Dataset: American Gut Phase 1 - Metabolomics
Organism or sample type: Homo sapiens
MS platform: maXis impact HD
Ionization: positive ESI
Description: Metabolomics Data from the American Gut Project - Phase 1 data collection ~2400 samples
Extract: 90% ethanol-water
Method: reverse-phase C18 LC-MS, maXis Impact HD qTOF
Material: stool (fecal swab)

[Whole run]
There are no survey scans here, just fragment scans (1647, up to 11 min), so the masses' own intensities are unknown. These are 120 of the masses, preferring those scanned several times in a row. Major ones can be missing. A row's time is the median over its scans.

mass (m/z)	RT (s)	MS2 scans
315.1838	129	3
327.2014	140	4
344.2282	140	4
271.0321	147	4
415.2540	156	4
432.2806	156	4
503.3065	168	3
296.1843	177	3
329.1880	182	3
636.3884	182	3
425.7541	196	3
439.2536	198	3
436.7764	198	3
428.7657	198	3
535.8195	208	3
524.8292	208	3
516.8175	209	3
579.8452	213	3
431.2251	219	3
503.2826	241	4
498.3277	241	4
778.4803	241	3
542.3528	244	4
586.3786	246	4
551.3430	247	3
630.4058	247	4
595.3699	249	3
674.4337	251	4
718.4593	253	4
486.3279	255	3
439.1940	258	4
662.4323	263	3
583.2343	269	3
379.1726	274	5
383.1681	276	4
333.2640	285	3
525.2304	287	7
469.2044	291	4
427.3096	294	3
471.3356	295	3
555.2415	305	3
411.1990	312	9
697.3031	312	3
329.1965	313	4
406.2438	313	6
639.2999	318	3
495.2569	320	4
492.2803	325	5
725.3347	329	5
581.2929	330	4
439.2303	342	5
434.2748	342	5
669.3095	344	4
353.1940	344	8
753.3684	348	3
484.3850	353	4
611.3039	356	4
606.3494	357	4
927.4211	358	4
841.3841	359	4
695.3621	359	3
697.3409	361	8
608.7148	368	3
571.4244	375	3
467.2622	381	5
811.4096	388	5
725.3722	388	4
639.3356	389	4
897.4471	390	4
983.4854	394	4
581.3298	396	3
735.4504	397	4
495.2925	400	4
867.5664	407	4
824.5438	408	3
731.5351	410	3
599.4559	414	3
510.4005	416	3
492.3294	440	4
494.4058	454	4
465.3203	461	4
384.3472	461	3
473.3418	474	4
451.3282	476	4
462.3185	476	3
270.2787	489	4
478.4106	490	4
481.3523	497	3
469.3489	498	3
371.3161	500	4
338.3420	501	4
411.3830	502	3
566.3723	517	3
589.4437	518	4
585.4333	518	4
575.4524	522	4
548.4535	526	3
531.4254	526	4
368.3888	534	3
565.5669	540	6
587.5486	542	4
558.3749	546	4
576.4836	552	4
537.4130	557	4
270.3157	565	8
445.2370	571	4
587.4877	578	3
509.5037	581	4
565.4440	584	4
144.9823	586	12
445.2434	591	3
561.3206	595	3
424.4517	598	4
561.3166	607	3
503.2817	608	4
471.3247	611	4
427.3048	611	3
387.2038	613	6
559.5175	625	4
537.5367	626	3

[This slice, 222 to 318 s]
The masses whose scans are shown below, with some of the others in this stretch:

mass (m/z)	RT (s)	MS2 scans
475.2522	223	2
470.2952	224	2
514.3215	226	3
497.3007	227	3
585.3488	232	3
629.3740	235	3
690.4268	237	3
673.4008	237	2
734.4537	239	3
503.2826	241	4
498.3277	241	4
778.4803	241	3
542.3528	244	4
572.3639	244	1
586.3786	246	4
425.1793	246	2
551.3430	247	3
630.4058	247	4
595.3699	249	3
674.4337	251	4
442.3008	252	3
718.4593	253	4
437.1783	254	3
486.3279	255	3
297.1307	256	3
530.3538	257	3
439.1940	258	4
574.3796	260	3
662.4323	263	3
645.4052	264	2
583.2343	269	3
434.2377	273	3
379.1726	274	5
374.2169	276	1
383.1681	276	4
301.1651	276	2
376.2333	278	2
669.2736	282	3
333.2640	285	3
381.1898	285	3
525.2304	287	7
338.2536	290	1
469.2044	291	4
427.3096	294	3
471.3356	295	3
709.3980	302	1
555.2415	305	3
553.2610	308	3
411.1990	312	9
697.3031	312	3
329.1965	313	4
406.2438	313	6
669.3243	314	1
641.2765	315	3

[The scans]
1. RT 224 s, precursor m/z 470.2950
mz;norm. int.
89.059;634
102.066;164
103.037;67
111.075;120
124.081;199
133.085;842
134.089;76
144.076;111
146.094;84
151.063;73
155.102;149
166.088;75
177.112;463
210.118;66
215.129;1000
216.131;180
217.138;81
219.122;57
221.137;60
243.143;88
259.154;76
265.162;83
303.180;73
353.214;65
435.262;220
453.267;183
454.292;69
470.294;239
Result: The ion is C21H44NO10+.
Assigned peaks: 89.059 = C4H9O2+; 215.129 = C14H17NO+•; 219.122 = C10H19O5+; 221.137 = C10H21O5+; 453.267 = C21H41O10+ (NH3 lost); 470.294 = C21H44NO10+ (precursor)

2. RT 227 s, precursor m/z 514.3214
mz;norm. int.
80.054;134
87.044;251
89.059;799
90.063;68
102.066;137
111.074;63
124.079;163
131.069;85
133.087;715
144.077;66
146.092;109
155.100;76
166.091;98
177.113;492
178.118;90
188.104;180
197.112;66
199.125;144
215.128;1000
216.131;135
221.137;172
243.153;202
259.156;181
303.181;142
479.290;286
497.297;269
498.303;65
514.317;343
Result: Likely formula C23H44O11 ([M+NH4]+, ion C23H48NO11+).
Assigned peaks: 87.044 = C4H7O2+; 89.059 = C4H9O2+; 131.069 = C6H11O3+; 215.128 = C11H19O4+; 221.137 = C10H21O5+; 259.156 = C16H21NO2+•; 497.297 = C23H45O11+ (NH3 lost); 514.317 = C23H48NO11+ (precursor)
Structure candidates for C23H44O11 [M+NH4]+, most likely first: O=C(O)CCCCCCCC(=O)OCCOCCOCCOCCOCCOCCOCCO (in silico), p=18%; something else, p=82%

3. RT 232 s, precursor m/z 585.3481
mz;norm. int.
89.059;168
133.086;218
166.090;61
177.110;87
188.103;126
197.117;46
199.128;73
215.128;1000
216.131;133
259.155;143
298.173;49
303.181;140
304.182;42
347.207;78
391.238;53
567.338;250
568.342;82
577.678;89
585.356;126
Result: Likely formula C27H52O13 ([M+H]+, ion C27H53O13+).
Assigned peaks: 89.059 = C4H9O2+; 197.117 = C11H17O3+; 215.128 = C11H19O4+; 259.155 = C13H23O5+; 303.181 = C15H27O6+; 347.207 = C17H31O7+; 567.338 = C27H51O12+ (H2O lost)
Structure candidates for C27H52O13 [M+H]+, most likely first: O=C(O)CCCCCCCC(=O)OCCOCCOCCOCCOCCOCCOCCOCCOCCO (in silico), p=17%; O=C(CCCCCCCC(=O)OCCOCCOCCOCCOCCO)OCCOCCOCCOCCO (in silico), p=4%; something else, p=79%

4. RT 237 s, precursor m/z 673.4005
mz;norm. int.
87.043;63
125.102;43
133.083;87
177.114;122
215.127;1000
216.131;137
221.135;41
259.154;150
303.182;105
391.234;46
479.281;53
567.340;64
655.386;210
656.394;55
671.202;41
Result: Likely formula C31H60O15 ([M+H]+, ion C31H61O15+).
Assigned peaks: 215.127 = C11H19O4+; 259.154 = C13H23O5+; 391.234 = C19H35O8+; 567.340 = C27H51O12+; 655.386 = C31H59O14+ (H2O lost)
Structure candidates for C31H60O15 [M+H]+, most likely first: O=C(O)CCCCCCCC(=O)OCCOCCOCCOCCOCCOCCOCCOCCOCCOCCOCCO (in silico), p=22%; something else, p=78%

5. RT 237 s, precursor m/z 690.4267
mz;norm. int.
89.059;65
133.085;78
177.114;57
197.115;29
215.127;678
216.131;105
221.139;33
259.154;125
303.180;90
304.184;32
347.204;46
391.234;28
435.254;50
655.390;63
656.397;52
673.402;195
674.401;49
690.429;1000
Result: Elutes with scan 4, and the two masses fit one molecule, C31H60O15, as [M+H]+ there and [M+NH4]+ here. The ion is then C31H64NO15+.
Assigned peaks: 89.059 = C4H9O2+; 215.127 = C11H19O4+; 221.139 = C10H21O5+; 259.154 = C13H23O5+; 303.180 = C15H27O6+; 347.204 = C17H31O7+; 655.390 = C31H59O14+ (H2O + NH3 lost); 673.402 = C31H61O15+ (NH3 lost); 690.429 = C31H64NO15+ (precursor)
Structure candidates for C31H60O15 [M+NH4]+, most likely first: O=C(O)CCCCCCCC(=O)OCCOCCOCCOCCOCCOCCOCCOCCOCCOCCOCCO (in silico), p=19%; something else, p=81%

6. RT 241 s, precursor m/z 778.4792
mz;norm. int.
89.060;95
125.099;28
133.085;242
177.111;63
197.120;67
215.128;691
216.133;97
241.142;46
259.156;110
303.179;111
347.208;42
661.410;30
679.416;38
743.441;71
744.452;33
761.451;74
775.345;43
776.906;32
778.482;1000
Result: Likely formula C35H68O17 ([M+NH4]+, ion C35H72NO17+).
Assigned peaks: 89.060 = C4H9O2+; 215.128 = C11H19O4+; 241.142 = C13H21O4+; 259.156 = C16H21NO2+•; 303.179 = C15H27O6+; 743.441 = C35H67O16+ (H2O + NH3 lost); 761.451 = C35H69O17+ (NH3 lost); 778.482 = C35H72NO17+ (precursor)
Structure candidates for C35H68O17 [M+NH4]+, most likely first: O=C(O)CCCCCCCC(=O)OCCOCCOCCOCCOCCOCCOCCOCCOCCOCCOCCOCCOCCO (in silico), p=22%; something else, p=78%

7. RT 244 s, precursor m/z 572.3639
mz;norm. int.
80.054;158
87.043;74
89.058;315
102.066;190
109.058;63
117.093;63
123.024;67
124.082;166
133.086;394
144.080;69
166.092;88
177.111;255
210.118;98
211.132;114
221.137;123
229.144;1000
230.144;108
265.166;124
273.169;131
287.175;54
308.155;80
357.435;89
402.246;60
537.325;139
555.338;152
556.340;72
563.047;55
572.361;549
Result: Likely formula C26H50O12 ([M+NH4]+, ion C26H54NO12+).
Assigned peaks: 87.043 = C4H7O2+; 211.132 = C12H19O3+; 221.137 = C10H21O5+; 229.144 = C12H21O4+; 265.166 = C15H23NO3+•; 273.169 = C14H25O5+; 537.325 = C26H49O11+ (H2O + NH3 lost); 555.338 = C26H51O12+ (NH3 lost); 572.361 = C26H54NO12+ (precursor)
Structure candidates for C26H50O12 [M+NH4]+, most likely first: O=C(O)CCCCCCCCC(=O)OCCOCCOCCOCCOCCOCCOCCOCCO (in silico), p=17%; O=C(CCCCCCCCC(=O)OCCOCCOCCOCCO)OCCOCCOCCOCCO, p=4%; something else, p=79%

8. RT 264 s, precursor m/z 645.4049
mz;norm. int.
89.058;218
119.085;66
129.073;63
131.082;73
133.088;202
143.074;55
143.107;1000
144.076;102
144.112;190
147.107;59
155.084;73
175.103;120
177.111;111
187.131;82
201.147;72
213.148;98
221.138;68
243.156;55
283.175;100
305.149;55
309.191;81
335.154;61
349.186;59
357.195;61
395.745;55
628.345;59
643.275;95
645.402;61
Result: The ion is C30H61O14+.
Assigned peaks: 119.085 = C9H11+; 143.107 = C8H15O2+; 155.084 = C12H11+; 213.148 = C12H21O3+; 221.138 = C10H21O5+; 283.175 = C12H27O7+; 309.191 = C14H29O7+; 349.186 = C16H29O8+; 645.402 = C30H61O14+ (precursor)

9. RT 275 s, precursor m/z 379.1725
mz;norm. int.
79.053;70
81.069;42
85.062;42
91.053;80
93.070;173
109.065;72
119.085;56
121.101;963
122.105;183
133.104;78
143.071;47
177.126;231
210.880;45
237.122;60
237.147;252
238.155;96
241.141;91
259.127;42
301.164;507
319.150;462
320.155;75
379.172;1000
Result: Likely formula C18H28O7 ([M+Na]+, ion C18H28NaO7+).
Assigned peaks: 81.069 = C6H9+; 91.053 = C7H7+; 93.070 = C7H9+; 109.065 = C7H9O+; 119.085 = C9H11+; 121.101 = C9H13+; 177.126 = C10H18NaO+; 241.141 = C11H22NaO4+; 301.164 = C15H25O6+ (C3H3NaO lost); 319.150 = C16H24NaO5+ (C2H4O2 lost); 379.172 = C18H28NaO7+ (precursor)

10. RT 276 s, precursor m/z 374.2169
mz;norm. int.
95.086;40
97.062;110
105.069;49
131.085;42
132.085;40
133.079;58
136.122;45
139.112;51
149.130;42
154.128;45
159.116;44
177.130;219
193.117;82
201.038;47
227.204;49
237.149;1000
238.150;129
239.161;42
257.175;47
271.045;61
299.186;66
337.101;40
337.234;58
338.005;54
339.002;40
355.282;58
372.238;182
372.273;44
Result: Appears at about the same time as scan 9, and together they fit one molecule, C18H28O7, as [M+Na]+ there and [M+NH4]+ here. That would make the ion C18H32NO7+.
Assigned peaks: 95.086 = C7H11+; 105.069 = C8H9+; 131.085 = C10H11+; 139.112 = C9H15O+; 159.116 = C12H15+; 201.038 = C8H9O6+; 237.149 = C14H21O3+; 257.175 = C14H25O4+; 299.186 = C16H27O5+ (C2H5NO2 lost)

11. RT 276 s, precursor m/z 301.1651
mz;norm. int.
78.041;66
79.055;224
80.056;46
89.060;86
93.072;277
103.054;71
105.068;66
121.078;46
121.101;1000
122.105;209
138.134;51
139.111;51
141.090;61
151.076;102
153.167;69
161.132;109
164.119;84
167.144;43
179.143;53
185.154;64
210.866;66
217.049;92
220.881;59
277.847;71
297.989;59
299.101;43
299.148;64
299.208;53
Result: The ion is C15H25O6+.
Assigned peaks: 79.055 = C6H7+; 89.060 = C4H9O2+; 103.054 = C8H7+; 121.101 = C9H13+; 139.111 = C9H15O+; 141.090 = C8H13O2+; 151.076 = C9H11O2+; 161.132 = C12H17+; 179.143 = C12H19O+; 185.154 = C11H21O2+

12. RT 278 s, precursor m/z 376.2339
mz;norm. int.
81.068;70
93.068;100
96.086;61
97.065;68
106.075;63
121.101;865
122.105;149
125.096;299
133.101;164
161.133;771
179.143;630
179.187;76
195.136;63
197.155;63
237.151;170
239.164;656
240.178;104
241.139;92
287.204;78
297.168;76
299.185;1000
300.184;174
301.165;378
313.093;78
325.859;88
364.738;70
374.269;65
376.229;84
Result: Likely formula C18H30O7 ([M+NH4]+, ion C18H34NO7+).
Assigned peaks: 97.065 = C6H9O+; 121.101 = C9H13+; 125.096 = C8H13O+; 161.133 = C12H17+; 179.143 = C12H19O+; 239.164 = C14H23O3+; 297.168 = C16H25O5+; 299.185 = C16H27O5+ (C2H7NO2 lost); 301.165 = C15H25O6+ (C3H9NO lost); 376.229 = C18H34NO7+ (precursor)

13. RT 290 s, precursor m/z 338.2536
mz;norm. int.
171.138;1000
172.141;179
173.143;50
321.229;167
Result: The ion is C16H36NO6+. This ion alone may not settle the call.
Assigned peaks: 171.138 = C10H19O2+

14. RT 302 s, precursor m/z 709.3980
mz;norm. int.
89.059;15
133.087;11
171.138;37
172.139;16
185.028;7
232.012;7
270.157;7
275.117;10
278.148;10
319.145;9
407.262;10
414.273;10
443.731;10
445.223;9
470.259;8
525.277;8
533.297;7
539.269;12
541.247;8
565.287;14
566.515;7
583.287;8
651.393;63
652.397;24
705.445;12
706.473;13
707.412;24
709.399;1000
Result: Likely formula C32H62O15 ([M+Na]+, ion C32H62NaO15+). Class: Carboxylic acids and derivatives. This ion alone may not settle the call.
Assigned peaks: 89.059 = C4H9O2+; 171.138 = C10H19O2+; 185.028 = C4H9O8+; 407.262 = C20H39O8+; 709.399 = C32H62NaO15+ (precursor)

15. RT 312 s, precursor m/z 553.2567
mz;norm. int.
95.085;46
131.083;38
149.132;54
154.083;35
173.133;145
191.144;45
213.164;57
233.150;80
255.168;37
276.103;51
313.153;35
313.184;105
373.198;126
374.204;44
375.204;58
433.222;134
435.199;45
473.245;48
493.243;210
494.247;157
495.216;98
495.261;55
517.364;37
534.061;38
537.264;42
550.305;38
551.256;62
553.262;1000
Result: By mass alone: 173.133 C13H17+, 149.132 C11H17+, 95.085 C7H11+.

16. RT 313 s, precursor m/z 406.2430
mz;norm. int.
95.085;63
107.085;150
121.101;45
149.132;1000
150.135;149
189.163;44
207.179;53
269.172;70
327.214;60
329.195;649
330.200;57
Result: Likely formula C19H32O8 ([M+NH4]+, ion C19H36NO8+). Class: Carboxylic acids and derivatives.
Assigned peaks: 95.085 = C7H11+; 107.085 = C8H11+; 121.101 = C9H13+; 149.132 = C11H17+; 189.163 = C14H21+; 327.214 = C18H31O5+ (CH5NO3 lost); 329.195 = C17H29O6+ (C2H7NO2 lost)

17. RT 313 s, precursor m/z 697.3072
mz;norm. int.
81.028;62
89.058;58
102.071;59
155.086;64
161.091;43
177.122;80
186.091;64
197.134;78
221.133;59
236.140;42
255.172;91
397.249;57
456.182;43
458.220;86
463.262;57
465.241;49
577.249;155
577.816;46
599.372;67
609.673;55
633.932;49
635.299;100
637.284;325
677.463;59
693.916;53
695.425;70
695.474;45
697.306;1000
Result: Tentative composition C32H50NaO15+. This scan alone may not settle the call.

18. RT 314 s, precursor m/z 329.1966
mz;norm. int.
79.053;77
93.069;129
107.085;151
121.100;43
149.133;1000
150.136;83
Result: Likely formula C17H28O6 ([M+H]+, ion C17H29O6+). Class: Carboxylic acids and derivatives.
Assigned peaks: 79.053 = C6H7+; 93.069 = C7H9+; 107.085 = C8H11+; 121.100 = C9H13+; 149.133 = C11H17+

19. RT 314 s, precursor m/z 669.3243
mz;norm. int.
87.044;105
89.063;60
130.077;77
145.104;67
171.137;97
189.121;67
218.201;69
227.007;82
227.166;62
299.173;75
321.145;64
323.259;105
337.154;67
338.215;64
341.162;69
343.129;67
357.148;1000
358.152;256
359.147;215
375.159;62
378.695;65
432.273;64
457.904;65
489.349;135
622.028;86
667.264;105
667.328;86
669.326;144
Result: By mass alone: 87.044 C4H7O2+.

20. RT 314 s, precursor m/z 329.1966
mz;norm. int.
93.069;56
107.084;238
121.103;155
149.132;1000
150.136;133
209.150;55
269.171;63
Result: Likely formula C17H28O6 ([M+H]+, ion C17H29O6+). This scan alone may not settle the call.
Assigned peaks: 149.132 = C11H17+

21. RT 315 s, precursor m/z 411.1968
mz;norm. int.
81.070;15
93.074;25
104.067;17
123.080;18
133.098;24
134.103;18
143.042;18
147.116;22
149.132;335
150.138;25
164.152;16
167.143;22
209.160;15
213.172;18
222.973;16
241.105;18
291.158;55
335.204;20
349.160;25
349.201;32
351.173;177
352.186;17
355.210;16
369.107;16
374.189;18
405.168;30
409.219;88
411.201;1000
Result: Appears at about the same time as scan 16, and the two masses fit one molecule, C19H32O8, as [M+NH4]+ there and [M+Na]+ here. So this ion is probably C19H32NaO8+.
Assigned peaks: 81.070 = C6H9+; 123.080 = C8H11O+; 147.116 = C11H15+; 149.132 = C11H17+; 167.143 = C11H19O+; 241.105 = C10H18NaO5+; 335.204 = C16H31O7+ (C3HNaO lost); 349.160 = C17H26NaO6+ (C2H6O2 lost); 411.201 = C19H32NaO8+ (precursor)

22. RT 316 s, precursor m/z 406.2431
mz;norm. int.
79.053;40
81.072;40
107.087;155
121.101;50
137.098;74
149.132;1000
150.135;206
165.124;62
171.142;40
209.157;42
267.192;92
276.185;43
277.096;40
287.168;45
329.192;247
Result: Tentative composition C19H36NO8+. This scan alone may not settle the call.
Assigned peaks: 79.053 = C6H7+; 121.101 = C9H13+; 149.132 = C11H17+
Structure candidates for C19H32O8 [M+NH4]+, most likely first: icariside B5, CC1=CC(=O)CC(C)(C)C1(O)CCC(C)OC1OC(CO)C(O)C(O)C1O, p=6%; Rehmaionoside C, CC(=O)C=CC1(O)C(C)(C)CCCC1(C)OC1OC(CO)C(O)C(O)C1O, p=4%; something else, p=90%

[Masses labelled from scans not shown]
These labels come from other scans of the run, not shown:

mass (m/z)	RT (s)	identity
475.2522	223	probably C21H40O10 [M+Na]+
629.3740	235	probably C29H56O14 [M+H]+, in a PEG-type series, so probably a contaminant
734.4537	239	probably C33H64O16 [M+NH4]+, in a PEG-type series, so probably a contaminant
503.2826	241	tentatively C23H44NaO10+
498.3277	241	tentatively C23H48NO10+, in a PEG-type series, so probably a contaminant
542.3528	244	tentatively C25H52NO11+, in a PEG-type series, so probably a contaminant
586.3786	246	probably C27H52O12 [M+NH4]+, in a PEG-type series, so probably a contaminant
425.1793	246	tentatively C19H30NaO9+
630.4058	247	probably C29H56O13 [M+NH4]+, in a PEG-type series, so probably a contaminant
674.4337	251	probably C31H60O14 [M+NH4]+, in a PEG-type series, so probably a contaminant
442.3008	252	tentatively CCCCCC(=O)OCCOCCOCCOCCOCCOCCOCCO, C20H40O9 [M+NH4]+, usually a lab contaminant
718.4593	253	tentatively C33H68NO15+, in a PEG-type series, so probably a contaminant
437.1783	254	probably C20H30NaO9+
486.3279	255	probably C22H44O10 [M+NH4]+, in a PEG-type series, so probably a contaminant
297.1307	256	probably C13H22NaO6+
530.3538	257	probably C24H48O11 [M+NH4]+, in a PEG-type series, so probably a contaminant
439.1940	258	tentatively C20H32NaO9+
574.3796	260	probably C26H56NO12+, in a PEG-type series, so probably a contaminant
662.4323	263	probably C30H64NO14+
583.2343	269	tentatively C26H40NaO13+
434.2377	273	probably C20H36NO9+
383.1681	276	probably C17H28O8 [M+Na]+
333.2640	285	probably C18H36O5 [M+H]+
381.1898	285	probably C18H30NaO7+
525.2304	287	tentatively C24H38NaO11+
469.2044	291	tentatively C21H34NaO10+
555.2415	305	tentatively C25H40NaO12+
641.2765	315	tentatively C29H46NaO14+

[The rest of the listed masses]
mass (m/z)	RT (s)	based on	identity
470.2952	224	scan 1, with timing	probably [M+NH4]+ of the molecule that gives 475.2522 (C21H40O10)
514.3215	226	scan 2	probably C23H44O11 [M+NH4]+
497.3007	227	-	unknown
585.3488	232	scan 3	probably C27H52O13 [M+H]+, in a PEG-type series, so probably a contaminant
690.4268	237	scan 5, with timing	probably [M+NH4]+ of the molecule that gives 673.4008 (C31H60O15), in a PEG-type series, so probably a contaminant
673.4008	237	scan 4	probably C31H60O15 [M+H]+, in a PEG-type series, so probably a contaminant
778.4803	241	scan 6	probably C35H68O17 [M+NH4]+, in a PEG-type series, so probably a contaminant
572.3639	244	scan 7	probably C26H50O12 [M+NH4]+
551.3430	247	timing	probably [M+H-H2O]+ of the molecule that gives 586.3786 (C27H52O12), in a PEG-type series, so probably a contaminant
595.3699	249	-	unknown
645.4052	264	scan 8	C30H61O14+, in a PEG-type series, so probably a contaminant
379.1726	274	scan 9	probably C18H28O7 [M+Na]+
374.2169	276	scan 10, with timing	probably [M+NH4]+ of the molecule that gives 379.1726 (C18H28O7)
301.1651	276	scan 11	C15H25O6+
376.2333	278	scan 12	probably C18H30O7 [M+NH4]+
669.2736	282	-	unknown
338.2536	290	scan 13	probably C16H36NO6+
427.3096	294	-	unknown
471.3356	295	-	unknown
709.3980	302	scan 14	probably C32H62O15 [M+Na]+
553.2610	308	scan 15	unknown
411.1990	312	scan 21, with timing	probably [M+Na]+ of the molecule that gives 406.2438 (C19H32O8)
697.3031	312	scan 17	tentatively C32H50NaO15+
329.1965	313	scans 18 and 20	probably C17H28O6 [M+H]+
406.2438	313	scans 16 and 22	probably C19H32O8 [M+NH4]+
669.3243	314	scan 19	unknown

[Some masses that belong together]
- At 223 s, 2 masses probably come from one molecule, C21H40O10: 475.2522 [M+Na]+ and 470.2952 [M+NH4]+.
- At 237 s, 2 masses probably come from one molecule, C31H60O15, in a PEG-type series, so probably a contaminant: 673.4008 [M+H]+ and 690.4268 [M+NH4]+.
- At 246 s, 2 masses probably come from one molecule, C27H52O12, in a PEG-type series, so probably a contaminant: 586.3786 [M+NH4]+ and 551.3430 [M+H-H2O]+.
- At 274 s, 2 masses probably come from one molecule, C18H28O7: 379.1726 [M+Na]+ and 374.2169 [M+NH4]+.
- At 313 s, 2 masses probably come from one molecule, C19H32O8: 406.2438 [M+NH4]+ and 411.1990 [M+Na]+.